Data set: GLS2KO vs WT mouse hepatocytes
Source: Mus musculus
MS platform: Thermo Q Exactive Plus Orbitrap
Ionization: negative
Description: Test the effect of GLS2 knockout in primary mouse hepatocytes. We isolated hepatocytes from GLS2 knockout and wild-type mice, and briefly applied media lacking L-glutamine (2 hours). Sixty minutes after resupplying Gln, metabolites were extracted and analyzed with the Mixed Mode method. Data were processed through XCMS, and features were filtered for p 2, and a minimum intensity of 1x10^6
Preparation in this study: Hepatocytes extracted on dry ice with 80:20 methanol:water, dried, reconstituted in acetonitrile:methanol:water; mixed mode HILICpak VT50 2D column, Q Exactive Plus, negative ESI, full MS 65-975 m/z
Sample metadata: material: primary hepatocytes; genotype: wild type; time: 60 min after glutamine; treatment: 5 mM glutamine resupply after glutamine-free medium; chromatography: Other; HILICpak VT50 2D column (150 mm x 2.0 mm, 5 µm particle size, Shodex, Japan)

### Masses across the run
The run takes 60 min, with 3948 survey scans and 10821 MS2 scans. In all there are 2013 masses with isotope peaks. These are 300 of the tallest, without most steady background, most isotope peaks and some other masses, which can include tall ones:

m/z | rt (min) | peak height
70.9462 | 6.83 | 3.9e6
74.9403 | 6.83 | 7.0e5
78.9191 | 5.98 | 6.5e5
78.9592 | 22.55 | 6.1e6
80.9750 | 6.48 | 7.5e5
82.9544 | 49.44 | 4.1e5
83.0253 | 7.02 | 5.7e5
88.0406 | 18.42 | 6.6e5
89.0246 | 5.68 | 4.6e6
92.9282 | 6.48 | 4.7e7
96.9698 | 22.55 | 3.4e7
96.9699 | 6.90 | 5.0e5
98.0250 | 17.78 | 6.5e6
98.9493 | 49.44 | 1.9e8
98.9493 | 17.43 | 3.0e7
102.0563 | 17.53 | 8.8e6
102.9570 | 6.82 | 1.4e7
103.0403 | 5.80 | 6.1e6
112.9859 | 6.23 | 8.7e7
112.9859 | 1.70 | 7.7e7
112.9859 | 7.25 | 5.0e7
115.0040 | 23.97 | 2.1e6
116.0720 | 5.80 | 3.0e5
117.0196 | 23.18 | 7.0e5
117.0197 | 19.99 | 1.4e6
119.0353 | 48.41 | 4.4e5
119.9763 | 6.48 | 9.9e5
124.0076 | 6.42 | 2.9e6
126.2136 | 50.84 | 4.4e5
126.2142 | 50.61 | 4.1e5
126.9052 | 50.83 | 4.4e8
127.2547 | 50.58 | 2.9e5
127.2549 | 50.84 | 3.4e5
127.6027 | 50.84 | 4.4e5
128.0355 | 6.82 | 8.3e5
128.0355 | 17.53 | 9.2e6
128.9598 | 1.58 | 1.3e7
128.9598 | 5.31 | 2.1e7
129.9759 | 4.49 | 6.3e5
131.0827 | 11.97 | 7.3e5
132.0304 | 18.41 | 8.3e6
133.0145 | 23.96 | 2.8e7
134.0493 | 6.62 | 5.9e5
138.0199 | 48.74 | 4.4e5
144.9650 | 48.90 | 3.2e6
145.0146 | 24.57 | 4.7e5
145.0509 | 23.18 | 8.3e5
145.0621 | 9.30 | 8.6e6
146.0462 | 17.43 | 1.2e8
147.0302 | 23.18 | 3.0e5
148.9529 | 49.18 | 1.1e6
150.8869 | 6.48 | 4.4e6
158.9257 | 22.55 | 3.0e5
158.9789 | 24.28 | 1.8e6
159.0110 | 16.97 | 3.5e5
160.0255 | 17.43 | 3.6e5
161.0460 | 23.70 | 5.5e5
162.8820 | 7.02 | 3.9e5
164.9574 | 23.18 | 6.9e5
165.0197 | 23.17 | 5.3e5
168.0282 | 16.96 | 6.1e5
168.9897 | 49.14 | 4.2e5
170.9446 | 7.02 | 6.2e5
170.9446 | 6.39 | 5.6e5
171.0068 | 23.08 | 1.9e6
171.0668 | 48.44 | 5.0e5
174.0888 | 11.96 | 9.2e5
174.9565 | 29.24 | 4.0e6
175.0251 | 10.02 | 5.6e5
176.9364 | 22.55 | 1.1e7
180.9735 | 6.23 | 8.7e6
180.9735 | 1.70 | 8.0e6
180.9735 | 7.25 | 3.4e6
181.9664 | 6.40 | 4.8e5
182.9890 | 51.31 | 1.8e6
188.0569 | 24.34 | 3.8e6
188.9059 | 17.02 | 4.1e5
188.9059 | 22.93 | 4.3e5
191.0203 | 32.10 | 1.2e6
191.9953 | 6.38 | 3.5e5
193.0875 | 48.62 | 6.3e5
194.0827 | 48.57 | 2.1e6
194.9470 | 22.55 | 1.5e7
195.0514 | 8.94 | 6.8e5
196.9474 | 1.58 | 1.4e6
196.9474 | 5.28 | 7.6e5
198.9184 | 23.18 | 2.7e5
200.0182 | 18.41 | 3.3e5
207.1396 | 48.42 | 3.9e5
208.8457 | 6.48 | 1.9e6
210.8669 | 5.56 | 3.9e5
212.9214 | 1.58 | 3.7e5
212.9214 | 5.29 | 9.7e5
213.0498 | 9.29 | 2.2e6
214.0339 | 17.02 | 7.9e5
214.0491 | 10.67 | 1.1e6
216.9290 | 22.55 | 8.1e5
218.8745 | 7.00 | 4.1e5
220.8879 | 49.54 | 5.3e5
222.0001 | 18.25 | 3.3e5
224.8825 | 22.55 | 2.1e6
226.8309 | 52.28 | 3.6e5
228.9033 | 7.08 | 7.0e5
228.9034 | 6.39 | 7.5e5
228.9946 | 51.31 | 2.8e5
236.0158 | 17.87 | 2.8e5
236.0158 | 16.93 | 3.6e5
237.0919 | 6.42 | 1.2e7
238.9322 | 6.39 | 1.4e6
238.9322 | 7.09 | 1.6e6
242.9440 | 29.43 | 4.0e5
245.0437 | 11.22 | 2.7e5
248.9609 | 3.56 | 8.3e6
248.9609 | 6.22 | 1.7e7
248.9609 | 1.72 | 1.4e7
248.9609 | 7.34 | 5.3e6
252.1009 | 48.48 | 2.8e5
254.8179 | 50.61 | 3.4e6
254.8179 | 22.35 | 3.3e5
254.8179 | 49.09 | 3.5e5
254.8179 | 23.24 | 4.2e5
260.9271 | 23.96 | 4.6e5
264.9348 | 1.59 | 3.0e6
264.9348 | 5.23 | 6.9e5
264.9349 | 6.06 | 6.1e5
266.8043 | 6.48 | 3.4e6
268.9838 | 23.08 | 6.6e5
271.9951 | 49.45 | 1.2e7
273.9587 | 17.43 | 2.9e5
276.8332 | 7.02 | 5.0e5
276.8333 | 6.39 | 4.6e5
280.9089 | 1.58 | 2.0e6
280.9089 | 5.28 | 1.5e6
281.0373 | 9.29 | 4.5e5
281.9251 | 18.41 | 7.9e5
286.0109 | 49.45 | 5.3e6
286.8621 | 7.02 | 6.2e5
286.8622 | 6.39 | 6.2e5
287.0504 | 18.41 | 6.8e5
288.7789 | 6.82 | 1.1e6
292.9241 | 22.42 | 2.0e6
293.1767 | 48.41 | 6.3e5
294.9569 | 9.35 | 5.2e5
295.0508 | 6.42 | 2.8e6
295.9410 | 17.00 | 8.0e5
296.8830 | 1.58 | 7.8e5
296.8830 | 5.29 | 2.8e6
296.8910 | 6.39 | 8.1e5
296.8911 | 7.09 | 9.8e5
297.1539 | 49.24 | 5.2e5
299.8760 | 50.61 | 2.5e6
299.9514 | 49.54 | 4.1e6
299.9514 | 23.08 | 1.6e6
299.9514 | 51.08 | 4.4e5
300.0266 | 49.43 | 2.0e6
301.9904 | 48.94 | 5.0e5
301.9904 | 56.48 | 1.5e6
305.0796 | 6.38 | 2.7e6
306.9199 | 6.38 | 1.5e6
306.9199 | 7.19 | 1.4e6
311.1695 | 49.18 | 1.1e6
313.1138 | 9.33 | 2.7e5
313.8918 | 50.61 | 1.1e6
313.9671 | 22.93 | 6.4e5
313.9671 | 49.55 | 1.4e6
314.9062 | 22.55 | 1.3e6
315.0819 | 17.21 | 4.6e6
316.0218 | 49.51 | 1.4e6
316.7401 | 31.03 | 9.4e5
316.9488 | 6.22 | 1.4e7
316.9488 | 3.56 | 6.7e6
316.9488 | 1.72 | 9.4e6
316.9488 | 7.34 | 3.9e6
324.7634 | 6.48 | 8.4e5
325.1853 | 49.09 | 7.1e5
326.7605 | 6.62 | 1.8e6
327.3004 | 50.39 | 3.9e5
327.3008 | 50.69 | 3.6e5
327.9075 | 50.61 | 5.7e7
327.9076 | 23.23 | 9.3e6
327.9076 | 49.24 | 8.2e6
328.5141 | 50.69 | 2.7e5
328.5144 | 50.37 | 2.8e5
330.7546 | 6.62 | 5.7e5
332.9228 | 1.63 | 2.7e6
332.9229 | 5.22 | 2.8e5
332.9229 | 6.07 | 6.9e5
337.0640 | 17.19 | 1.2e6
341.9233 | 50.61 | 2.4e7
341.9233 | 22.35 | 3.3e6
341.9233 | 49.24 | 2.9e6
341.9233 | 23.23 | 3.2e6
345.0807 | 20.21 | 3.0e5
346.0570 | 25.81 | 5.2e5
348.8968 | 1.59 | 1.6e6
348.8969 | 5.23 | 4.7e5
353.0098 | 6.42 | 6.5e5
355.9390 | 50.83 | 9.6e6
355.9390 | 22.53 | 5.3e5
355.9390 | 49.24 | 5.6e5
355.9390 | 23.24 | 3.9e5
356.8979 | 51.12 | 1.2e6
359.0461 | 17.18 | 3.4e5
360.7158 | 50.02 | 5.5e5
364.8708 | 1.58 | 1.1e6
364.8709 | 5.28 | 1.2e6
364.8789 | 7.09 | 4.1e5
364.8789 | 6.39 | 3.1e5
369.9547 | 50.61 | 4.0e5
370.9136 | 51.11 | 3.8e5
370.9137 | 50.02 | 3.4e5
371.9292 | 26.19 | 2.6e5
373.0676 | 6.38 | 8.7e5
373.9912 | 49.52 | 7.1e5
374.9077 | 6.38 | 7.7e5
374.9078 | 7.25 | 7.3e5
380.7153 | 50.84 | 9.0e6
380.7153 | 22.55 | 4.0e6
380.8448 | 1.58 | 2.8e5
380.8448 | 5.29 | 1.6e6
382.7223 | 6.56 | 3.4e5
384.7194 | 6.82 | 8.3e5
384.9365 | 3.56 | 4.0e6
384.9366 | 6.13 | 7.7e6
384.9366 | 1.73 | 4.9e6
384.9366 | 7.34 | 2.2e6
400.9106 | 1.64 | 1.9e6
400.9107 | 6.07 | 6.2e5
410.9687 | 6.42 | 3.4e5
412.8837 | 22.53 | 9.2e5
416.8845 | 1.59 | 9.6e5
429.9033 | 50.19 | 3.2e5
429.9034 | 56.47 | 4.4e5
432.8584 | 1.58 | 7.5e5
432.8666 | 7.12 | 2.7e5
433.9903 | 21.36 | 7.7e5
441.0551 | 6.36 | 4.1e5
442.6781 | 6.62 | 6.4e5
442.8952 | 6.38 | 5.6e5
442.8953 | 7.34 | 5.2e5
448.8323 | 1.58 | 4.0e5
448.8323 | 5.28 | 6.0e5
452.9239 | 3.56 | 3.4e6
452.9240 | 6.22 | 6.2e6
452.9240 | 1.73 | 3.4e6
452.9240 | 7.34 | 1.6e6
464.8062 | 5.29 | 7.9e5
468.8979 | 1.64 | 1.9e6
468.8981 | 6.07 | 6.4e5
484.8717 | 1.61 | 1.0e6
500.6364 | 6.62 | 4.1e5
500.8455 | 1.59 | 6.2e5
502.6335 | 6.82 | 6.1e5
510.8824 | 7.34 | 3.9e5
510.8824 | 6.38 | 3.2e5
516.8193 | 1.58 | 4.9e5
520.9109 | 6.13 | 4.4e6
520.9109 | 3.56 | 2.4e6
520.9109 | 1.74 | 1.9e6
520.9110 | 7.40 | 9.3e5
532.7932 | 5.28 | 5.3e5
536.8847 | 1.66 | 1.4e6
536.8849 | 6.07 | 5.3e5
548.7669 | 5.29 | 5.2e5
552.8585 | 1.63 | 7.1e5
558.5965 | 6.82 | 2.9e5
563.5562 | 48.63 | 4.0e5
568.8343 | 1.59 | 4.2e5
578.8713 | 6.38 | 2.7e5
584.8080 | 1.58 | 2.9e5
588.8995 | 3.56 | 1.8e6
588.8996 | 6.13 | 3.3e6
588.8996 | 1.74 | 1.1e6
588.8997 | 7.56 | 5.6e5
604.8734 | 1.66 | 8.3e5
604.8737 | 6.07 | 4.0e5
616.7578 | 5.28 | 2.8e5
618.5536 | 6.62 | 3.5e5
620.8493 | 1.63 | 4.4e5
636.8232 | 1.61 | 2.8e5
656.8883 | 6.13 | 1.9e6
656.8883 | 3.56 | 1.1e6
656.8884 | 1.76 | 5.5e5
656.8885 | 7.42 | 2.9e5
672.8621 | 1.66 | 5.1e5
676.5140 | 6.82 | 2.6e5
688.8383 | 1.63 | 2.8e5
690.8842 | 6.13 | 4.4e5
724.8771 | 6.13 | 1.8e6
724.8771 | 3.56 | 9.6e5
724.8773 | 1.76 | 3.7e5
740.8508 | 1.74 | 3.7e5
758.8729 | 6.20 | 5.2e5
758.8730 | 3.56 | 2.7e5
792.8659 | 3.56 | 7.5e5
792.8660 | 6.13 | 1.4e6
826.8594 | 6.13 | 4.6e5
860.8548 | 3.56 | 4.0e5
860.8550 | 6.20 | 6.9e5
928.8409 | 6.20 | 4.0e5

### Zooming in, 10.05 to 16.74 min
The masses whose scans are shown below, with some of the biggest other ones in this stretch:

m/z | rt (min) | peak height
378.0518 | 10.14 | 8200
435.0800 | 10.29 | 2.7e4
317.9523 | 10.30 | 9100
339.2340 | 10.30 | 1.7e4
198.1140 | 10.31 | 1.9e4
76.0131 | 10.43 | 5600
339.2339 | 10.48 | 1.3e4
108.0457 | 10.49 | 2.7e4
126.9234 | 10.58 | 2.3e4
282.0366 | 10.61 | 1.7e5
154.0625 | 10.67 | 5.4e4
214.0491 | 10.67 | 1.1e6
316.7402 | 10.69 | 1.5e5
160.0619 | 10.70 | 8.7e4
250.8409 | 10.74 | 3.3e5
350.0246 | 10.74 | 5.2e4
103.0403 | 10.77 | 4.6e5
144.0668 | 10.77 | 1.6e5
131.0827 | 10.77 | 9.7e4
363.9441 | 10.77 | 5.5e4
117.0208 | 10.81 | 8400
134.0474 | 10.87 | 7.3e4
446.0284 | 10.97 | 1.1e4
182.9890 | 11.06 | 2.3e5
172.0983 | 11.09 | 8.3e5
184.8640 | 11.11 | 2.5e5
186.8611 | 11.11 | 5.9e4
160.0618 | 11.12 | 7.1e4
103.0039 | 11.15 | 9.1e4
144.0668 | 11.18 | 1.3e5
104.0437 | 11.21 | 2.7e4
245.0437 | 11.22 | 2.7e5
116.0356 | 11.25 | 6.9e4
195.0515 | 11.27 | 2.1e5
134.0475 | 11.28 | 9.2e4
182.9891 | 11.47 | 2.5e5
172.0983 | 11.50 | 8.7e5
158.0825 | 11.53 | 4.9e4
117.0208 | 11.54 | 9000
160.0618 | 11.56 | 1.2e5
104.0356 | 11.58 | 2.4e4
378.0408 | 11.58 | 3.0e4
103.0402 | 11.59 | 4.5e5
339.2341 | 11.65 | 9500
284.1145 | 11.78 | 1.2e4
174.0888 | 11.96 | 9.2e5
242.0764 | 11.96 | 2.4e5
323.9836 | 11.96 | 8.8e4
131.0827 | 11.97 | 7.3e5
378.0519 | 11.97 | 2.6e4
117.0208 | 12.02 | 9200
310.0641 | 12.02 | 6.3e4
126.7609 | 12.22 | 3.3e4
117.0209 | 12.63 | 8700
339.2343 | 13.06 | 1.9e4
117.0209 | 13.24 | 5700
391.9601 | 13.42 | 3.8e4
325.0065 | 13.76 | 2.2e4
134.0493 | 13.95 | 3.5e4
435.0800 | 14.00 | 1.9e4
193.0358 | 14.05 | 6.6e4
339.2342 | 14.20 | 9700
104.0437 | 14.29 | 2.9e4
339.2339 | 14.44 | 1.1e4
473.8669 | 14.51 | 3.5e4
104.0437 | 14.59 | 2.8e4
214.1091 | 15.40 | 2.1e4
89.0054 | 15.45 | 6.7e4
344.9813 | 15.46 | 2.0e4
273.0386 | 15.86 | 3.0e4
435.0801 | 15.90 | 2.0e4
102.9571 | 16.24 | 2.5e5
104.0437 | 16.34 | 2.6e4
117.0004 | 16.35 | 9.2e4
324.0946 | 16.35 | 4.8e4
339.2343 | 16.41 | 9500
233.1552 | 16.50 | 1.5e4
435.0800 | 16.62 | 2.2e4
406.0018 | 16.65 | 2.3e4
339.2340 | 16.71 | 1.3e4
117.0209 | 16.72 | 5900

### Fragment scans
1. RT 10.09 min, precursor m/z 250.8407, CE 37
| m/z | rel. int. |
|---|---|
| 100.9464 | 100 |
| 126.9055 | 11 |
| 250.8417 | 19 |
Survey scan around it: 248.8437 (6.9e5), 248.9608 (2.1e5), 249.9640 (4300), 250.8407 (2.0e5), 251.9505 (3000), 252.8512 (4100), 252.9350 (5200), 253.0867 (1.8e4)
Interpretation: Reads as inorganic or metal-containing ion. Confidence 0.65.

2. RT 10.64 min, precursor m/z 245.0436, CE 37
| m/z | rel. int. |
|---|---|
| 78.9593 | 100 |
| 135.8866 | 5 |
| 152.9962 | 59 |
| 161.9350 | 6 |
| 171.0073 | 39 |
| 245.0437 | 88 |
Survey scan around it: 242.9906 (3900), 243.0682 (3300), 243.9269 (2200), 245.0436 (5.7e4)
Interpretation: Ion formula C6H14O8P-; adduct and structure open. Confidence 1.00.
Fragment ions:
- 78.9593: O3P- loss of C6H14O5
- 152.9962: C3H6O5P- loss of C3H8O3
- 171.0073: C3H8O6P- loss of C3H6O2
- 245.0437: C6H14O8P- (precursor)

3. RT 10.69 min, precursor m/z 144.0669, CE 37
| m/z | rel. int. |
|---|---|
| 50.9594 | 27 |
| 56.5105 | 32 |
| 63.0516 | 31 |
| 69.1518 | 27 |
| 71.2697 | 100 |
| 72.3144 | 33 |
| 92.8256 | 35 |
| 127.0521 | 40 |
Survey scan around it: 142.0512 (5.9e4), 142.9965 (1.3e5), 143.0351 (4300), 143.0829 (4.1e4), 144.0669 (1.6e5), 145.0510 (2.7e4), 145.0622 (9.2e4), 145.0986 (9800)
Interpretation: Ion formula C6H10NO3-; adduct and structure open. Some main peaks are unassigned, so the spectrum may be mixed.

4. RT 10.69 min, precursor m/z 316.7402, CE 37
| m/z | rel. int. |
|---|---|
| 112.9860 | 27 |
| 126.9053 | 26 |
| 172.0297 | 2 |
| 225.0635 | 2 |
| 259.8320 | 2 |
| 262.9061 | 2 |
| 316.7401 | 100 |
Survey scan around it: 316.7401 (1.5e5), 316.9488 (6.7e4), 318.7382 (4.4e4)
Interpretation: Reads as inorganic or metal-containing ion. Confidence 0.65.

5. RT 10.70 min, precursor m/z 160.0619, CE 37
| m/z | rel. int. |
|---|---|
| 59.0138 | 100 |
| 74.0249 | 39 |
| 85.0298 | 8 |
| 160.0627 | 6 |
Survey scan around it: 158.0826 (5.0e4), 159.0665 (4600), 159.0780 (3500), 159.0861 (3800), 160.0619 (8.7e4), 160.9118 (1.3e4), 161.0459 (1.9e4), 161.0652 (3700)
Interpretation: Ion formula C6H10NO4-; adduct and structure open. Confidence 1.00.
Fragment ions:
- 59.0138: C2H3O2- loss of C4H7NO2
- 74.0249: C2H4NO2- loss of C4H6O2
- 85.0298: C4H5O2- loss of C2H5NO2
- 160.0627: C6H10NO4- (precursor)

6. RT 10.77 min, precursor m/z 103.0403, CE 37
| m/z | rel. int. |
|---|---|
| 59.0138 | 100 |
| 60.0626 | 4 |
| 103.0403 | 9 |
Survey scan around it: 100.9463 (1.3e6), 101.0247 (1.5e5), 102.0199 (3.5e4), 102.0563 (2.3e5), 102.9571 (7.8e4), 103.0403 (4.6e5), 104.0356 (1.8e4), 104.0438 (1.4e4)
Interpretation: Ion formula C4H7O3-; adduct and structure open. Confidence 1.00.
Fragment ions:
- 59.0138: C2H3O2- loss of C2H4O
- 103.0403: C4H7O3- (precursor)

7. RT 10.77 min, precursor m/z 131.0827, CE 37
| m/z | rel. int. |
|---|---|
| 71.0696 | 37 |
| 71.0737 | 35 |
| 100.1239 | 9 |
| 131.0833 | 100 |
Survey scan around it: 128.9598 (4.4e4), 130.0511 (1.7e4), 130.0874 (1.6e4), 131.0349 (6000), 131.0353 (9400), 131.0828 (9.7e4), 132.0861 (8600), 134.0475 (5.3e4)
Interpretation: Best ion formula, uncertain: C5H11N2O2-.

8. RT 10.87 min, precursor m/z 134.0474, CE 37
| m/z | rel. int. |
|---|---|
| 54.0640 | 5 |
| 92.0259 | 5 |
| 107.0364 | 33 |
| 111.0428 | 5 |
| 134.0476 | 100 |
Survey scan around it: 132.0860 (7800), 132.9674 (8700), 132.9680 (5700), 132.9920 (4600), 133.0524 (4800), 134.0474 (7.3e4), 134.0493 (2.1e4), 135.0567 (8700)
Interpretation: Ion formula C5H4N5-; adduct and structure open. Confidence 1.00.
Fragment ions:
- 92.0259: C4H2N3- loss of CH2N2
- 107.0364: C4H3N4- loss of HCN
- 134.0476: C5H4N5- (precursor)

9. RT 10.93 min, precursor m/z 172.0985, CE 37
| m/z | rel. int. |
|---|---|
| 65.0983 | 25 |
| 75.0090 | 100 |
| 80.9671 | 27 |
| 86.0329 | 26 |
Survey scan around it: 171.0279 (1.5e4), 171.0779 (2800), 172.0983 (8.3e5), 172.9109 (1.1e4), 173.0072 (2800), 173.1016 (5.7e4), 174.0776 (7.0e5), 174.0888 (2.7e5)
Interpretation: Likely formula C8H15NO3 ([M-H]-, ion C8H14NO3-). Confidence 0.84.
Fragment ions:
- 75.0090: C2H3O3- loss of C6H11N

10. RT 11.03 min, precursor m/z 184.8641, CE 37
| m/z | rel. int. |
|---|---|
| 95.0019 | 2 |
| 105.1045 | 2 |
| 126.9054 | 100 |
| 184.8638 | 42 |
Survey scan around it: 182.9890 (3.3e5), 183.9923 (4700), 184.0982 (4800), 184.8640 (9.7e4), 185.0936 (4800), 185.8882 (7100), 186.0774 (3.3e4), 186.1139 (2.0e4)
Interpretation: Reads as inorganic or metal-containing ion. Confidence 0.65.

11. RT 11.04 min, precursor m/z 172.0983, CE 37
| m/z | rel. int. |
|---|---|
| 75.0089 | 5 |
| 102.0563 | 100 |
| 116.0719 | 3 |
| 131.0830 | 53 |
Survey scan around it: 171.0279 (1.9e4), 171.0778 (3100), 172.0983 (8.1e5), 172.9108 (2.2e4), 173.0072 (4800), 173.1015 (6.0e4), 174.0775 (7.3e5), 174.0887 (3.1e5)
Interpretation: Likely formula C8H15NO3 ([M-H]-, ion C8H14NO3-). Confidence 0.96.
Fragment ions:
- 75.0089: C2H3O3- loss of C6H11N
- 102.0563: C4H8NO2- loss of C4H6O

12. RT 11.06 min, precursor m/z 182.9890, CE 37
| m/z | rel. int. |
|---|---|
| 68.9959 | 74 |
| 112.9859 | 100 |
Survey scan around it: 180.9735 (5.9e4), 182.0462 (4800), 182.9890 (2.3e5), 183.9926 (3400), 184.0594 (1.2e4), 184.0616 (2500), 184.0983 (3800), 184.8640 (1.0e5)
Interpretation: Ion formula C3HF6O2-; adduct and structure open. Confidence 0.93.
Fragment ions:
- 68.9959: CF3- loss of C2HF3O2
- 112.9859: C2F3O2- loss of CHF3

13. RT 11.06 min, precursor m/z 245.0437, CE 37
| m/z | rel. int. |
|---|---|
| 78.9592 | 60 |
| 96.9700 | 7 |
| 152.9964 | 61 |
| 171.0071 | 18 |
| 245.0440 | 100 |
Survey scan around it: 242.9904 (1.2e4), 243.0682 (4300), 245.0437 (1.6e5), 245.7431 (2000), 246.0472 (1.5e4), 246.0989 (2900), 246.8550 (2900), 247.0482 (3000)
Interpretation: Ion formula C6H14O8P-; adduct and structure open. Confidence 1.00.
Fragment ions:
- 78.9592: O3P- loss of C6H14O5
- 96.9700: H2O4P- loss of C6H12O4
- 152.9964: C3H6O5P- loss of C3H8O3
- 171.0071: C3H8O6P- loss of C3H6O2
- 245.0440: C6H14O8P- (precursor)

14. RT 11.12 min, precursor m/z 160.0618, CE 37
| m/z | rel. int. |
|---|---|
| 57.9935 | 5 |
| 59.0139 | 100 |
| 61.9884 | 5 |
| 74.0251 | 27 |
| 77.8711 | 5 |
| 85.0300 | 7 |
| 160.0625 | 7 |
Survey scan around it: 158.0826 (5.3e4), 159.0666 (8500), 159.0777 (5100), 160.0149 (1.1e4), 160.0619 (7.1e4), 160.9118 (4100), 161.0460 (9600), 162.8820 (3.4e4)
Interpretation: Ion formula C6H10NO4-; adduct and structure open. Confidence 1.00.
Fragment ions:
- 57.9935: CNO2- loss of C5H10O2
- 59.0139: C2H3O2- loss of C4H7NO2
- 74.0251: C2H4NO2- loss of C4H6O2
- 85.0300: C4H5O2- loss of C2H5NO2
- 160.0625: C6H10NO4- (precursor)

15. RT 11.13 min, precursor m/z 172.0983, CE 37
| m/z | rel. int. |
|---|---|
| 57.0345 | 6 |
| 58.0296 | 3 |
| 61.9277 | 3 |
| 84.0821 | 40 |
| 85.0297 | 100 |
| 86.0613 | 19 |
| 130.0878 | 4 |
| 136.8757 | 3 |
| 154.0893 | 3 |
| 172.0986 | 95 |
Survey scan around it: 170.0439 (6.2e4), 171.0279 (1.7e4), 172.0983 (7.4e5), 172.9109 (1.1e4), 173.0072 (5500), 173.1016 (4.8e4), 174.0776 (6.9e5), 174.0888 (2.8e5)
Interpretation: Likely formula C8H15NO3 ([M-H]-, ion C8H14NO3-). Confidence 0.99.
Fragment ions:
- 57.0345: C3H5O- loss of C5H9NO2
- 84.0821: C5H10N- loss of C3H4O3
- 85.0297: C4H5O2- loss of C4H9NO
- 86.0613: C4H8NO- loss of C4H6O2
- 172.0986: C8H14NO3- (precursor)
Chance of each structure for C8H15NO3 [M-H]-:
- CC(C)(C(=O)O)N1CCOCC1: 33%
- none of these: 67%

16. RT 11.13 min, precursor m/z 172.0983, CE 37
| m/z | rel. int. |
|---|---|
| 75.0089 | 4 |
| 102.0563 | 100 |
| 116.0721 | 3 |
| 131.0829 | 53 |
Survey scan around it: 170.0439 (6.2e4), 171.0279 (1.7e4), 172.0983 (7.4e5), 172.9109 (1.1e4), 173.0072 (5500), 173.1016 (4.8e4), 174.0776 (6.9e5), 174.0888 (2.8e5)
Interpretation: Likely formula C8H15NO3 ([M-H]-, ion C8H14NO3-). Confidence 0.96. Likely class: Carboxylic acids and derivatives.
Fragment ions:
- 102.0563: C4H8NO2- loss of C4H6O

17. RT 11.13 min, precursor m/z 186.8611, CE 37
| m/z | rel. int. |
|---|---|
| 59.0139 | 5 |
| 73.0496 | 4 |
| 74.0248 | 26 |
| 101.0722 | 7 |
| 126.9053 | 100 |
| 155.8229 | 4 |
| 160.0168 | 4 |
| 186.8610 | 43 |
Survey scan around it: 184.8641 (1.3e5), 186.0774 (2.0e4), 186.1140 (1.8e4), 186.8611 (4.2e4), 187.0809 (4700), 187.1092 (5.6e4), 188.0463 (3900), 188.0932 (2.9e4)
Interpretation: Formula: undetermined. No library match. The spectrum may be mixed.

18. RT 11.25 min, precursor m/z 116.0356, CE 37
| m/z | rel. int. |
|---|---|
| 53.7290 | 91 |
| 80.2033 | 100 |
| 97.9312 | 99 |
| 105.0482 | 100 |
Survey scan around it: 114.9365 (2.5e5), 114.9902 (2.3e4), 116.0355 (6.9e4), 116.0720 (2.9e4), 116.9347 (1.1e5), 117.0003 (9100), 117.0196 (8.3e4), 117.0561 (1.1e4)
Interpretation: Ion formula C4H6NO3-; adduct and structure open. This scan alone may not settle the call. Some main peaks are unassigned, so the spectrum may be mixed.

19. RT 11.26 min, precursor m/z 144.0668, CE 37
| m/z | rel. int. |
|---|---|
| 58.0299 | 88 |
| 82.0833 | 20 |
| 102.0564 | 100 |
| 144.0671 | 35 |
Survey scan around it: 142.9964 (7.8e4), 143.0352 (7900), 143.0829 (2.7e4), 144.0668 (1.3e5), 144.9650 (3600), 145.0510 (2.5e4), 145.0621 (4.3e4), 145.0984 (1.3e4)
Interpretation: Likely formula C6H11NO3 ([M-H]-, ion C6H10NO3-). Confidence 0.98.
Fragment ions:
- 58.0299: C2H4NO- loss of C4H6O2
- 102.0564: C4H8NO2- loss of C2H2O
- 144.0671: C6H10NO3- (precursor)
Chance of each structure for C6H11NO3 [M-H]-:
- 4-acetamidobutanoate, CC(=O)NCCCC(=O)O: 8%
- 2-acetamidobutanoic acid, CCC(NC(C)=O)C(=O)O: 7%
- N-acetyl-2-methylalanine, CC(=O)NC(C)(C)C(=O)O: 6%
- none of these: 79%

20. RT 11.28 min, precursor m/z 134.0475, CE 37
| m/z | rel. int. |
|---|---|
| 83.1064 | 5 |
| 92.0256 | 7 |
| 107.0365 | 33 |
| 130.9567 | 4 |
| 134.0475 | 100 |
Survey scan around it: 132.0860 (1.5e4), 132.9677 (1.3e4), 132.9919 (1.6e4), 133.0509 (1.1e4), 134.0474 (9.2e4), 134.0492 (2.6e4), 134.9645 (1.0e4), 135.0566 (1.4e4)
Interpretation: Ion formula C5H4N5-; adduct and structure open. Confidence 1.00.
Fragment ions:
- 92.0256: C4H2N3- loss of CH2N2
- 107.0365: C4H3N4- loss of HCN
- 134.0475: C5H4N5- (precursor)

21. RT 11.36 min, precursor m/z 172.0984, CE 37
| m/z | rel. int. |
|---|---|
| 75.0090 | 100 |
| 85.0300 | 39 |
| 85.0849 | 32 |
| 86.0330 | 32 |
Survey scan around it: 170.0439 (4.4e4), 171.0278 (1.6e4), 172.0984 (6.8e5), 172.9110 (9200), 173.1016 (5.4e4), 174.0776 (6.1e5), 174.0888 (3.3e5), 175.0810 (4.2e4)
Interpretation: Likely formula C8H15NO3 ([M-H]-, ion C8H14NO3-). Confidence 0.84.
Fragment ions:
- 75.0090: C2H3O3- loss of C6H11N
- 85.0300: C4H5O2- loss of C4H9NO

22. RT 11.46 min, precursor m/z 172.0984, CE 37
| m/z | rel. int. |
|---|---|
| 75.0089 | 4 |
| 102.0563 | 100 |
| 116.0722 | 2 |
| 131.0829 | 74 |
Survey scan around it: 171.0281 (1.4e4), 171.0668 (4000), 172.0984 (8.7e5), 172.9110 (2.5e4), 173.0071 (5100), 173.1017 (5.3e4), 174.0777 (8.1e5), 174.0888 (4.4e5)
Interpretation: Likely formula C8H15NO3 ([M-H]-, ion C8H14NO3-). Confidence 0.96.
Fragment ions:
- 75.0089: C2H3O3- loss of C6H11N
- 102.0563: C4H8NO2- loss of C4H6O

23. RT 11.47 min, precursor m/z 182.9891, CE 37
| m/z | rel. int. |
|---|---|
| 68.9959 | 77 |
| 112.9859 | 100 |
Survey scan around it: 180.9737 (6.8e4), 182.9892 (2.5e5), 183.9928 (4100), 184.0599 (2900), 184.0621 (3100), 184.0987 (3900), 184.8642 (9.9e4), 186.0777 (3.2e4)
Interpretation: Ion formula C3HF6O2-; adduct and structure open. Confidence 0.99.
Fragment ions:
- 68.9959: CF3- loss of C2HF3O2
- 112.9859: C2F3O2- loss of CHF3

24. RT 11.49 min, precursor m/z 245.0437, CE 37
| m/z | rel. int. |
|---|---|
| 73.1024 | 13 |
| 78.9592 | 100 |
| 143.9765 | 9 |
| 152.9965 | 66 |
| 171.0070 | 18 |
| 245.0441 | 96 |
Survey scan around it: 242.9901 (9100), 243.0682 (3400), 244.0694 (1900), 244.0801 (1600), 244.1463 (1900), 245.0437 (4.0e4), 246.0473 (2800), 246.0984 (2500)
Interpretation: Ion formula C6H14O8P-; adduct and structure open. Confidence 1.00.
Fragment ions:
- 78.9592: O3P- loss of C6H14O5
- 152.9965: C3H6O5P- loss of C3H8O3
- 171.0070: C3H8O6P- loss of C3H6O2
- 245.0441: C6H14O8P- (precursor)

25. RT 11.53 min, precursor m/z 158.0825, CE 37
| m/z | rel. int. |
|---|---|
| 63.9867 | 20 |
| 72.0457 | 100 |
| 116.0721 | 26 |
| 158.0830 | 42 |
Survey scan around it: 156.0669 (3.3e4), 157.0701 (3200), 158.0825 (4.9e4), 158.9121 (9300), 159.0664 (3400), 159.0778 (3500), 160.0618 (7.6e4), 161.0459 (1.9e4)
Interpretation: Likely formula C7H13NO3 ([M-H]-, ion C7H12NO3-). Confidence 0.99.
Fragment ions:
- 72.0457: C3H6NO- loss of C4H6O2
- 116.0721: C5H10NO2- loss of C2H2O
- 158.0830: C7H12NO3- (precursor)

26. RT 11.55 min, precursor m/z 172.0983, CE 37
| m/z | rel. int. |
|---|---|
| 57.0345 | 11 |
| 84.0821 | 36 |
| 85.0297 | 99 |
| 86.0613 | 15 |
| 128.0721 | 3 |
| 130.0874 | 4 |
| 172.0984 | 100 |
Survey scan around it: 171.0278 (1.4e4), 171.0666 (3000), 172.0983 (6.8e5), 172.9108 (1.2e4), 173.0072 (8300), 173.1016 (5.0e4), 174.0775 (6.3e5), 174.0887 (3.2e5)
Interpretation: Likely formula C8H15NO3 ([M-H]-, ion C8H14NO3-). Confidence 0.99.
Fragment ions:
- 57.0345: C3H5O- loss of C5H9NO2
- 84.0821: C5H10N- loss of C3H4O3
- 85.0297: C4H5O2- loss of C4H9NO
- 86.0613: C4H8NO- loss of C4H6O2
- 130.0874: C6H12NO2- loss of C2H2O
- 172.0984: C8H14NO3- (precursor)
Chance of each structure for C8H15NO3 [M-H]-:
- CC(C)(C(=O)O)N1CCOCC1: 33%
- none of these: 67%

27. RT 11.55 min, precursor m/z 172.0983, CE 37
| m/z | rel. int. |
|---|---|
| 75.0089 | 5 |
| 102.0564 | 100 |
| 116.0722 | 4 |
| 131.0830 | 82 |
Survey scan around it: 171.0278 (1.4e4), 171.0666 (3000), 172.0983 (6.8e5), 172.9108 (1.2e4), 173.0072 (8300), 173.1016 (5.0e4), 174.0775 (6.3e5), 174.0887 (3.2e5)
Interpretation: Likely formula C8H15NO3 ([M-H]-, ion C8H14NO3-). Confidence 0.96. Likely class: Carboxylic acids and derivatives.
Fragment ions:
- 75.0089: C2H3O3- loss of C6H11N
- 102.0564: C4H8NO2- loss of C4H6O

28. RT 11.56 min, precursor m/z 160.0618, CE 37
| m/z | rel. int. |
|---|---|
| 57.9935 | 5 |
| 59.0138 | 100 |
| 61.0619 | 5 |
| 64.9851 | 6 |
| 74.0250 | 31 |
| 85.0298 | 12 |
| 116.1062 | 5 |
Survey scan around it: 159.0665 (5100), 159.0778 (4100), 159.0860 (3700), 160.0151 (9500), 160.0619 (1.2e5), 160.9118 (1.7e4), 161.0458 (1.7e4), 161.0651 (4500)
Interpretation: Ion formula C6H10NO4-; adduct and structure open. Confidence 1.00.
Fragment ions:
- 57.9935: CNO2- loss of C5H10O2
- 59.0138: C2H3O2- loss of C4H7NO2
- 74.0250: C2H4NO2- loss of C4H6O2
- 85.0298: C4H5O2- loss of C2H5NO2

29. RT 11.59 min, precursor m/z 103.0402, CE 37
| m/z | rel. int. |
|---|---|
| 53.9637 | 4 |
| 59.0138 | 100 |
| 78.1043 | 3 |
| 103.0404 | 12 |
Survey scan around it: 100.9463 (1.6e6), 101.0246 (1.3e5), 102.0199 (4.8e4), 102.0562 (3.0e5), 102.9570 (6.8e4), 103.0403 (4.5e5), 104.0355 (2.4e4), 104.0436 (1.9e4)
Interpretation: Ion formula C4H7O3-; adduct and structure open. Confidence 1.00.
Fragment ions:
- 59.0138: C2H3O2- loss of C2H4O
- 103.0404: C4H7O3- (precursor)

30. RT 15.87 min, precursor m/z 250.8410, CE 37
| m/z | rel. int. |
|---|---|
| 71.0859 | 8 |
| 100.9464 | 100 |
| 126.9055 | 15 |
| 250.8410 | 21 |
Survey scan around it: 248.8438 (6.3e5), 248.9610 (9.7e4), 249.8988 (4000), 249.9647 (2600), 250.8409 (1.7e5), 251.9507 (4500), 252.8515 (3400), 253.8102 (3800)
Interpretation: Reads as inorganic or metal-containing ion. Confidence 0.65.

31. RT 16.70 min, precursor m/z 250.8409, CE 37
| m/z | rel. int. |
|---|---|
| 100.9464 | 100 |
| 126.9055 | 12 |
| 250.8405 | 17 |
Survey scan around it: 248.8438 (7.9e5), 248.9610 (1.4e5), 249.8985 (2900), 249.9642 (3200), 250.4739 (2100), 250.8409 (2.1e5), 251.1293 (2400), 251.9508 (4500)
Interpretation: Reads as inorganic or metal-containing ion. Confidence 0.65.

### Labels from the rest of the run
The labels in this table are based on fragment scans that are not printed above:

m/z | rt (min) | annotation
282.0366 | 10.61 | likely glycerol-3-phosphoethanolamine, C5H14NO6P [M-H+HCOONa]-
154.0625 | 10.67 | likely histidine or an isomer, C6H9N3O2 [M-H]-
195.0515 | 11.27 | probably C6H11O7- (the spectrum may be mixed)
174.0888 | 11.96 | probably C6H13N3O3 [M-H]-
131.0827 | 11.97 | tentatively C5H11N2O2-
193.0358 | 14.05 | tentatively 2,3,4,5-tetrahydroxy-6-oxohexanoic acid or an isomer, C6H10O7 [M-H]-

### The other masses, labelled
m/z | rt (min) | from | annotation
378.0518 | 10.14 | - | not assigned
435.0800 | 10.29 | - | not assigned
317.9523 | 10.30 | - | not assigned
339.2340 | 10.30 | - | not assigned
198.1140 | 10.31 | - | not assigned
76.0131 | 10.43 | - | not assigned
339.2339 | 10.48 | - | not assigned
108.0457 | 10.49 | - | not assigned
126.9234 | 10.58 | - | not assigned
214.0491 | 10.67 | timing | probably [M-H]- of the molecule that gives 282.0366 (likely glycerol-3-phosphoethanolamine)
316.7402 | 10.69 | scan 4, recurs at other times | probably an inorganic or metal-containing ion (perhaps background, or a peak's tail)
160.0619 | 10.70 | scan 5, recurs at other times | C6H10NO4- (perhaps background, or a peak's tail)
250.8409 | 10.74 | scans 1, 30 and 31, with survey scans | probably an isotope peak of 248.8438
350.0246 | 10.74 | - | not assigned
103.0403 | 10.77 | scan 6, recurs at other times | C4H7O3- (perhaps background, or a peak's tail)
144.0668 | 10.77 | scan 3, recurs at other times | probably C6H10NO3- (the spectrum may be mixed) (perhaps background, or a peak's tail)
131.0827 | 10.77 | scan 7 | tentatively C5H11N2O2-
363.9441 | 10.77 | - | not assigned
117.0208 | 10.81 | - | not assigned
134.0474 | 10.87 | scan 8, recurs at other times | C5H4N5- (perhaps background, or a peak's tail)
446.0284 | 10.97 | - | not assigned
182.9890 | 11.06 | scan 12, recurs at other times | C3HF6O2- (perhaps background, or a peak's tail)
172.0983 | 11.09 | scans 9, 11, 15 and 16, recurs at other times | probably C8H15NO3 [M-H]- (perhaps background, or a peak's tail)
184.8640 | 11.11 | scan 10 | probably an inorganic or metal-containing ion
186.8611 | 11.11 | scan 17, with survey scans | probably an isotope peak of 184.8640
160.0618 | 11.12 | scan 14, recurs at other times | C6H10NO4- (perhaps background, or a peak's tail)
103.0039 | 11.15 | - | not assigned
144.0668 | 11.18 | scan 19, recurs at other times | probably C6H11NO3 [M-H]- (perhaps background, or a peak's tail)
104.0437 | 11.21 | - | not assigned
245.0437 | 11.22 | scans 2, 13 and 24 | C6H14O8P-
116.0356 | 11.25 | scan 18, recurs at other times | probably C4H6NO3- (the spectrum may be mixed) (perhaps background, or a peak's tail)
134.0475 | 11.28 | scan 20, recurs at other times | C5H4N5- (perhaps background, or a peak's tail)
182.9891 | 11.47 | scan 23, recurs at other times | C3HF6O2- (perhaps background, or a peak's tail)
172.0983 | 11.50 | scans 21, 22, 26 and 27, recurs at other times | probably C8H15NO3 [M-H]- (perhaps background, or a peak's tail)
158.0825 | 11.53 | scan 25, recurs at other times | probably C7H13NO3 [M-H]- (perhaps background, or a peak's tail)
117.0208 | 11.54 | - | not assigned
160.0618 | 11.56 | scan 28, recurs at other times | C6H10NO4- (perhaps background, or a peak's tail)
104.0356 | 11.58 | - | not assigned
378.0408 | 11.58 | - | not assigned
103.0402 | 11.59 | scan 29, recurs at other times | C4H7O3- (perhaps background, or a peak's tail)
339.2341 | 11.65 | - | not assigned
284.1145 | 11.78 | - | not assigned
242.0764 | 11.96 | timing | probably [M-H+HCOONa]- of the molecule that gives 174.0888 (C6H13N3O3)
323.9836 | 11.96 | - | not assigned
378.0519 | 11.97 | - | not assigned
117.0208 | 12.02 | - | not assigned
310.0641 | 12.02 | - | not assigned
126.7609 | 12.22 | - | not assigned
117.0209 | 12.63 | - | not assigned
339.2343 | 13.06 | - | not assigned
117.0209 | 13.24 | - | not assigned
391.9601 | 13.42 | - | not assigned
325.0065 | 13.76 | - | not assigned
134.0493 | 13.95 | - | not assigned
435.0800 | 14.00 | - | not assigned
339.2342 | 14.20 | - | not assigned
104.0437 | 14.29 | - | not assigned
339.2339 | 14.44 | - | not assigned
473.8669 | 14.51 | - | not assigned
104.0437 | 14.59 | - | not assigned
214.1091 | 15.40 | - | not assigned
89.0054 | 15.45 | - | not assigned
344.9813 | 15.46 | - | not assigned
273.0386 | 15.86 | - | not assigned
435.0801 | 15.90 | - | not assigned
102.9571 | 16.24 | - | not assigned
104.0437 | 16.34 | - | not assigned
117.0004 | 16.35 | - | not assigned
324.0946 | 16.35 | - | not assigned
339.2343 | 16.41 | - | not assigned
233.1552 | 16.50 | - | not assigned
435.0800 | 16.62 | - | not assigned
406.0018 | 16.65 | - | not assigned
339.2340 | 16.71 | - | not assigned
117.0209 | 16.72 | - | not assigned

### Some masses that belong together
- At 10.61 min, 2 masses probably come from one molecule, likely glycerol-3-phosphoethanolamine (C5H14NO6P): 282.0366 [M-H+HCOONa]- and 214.0491 [M-H]-.
- At 11.96 min, 2 masses probably come from one molecule, C6H13N3O3: 174.0888 [M-H]- and 242.0764 [M-H+HCOONa]-.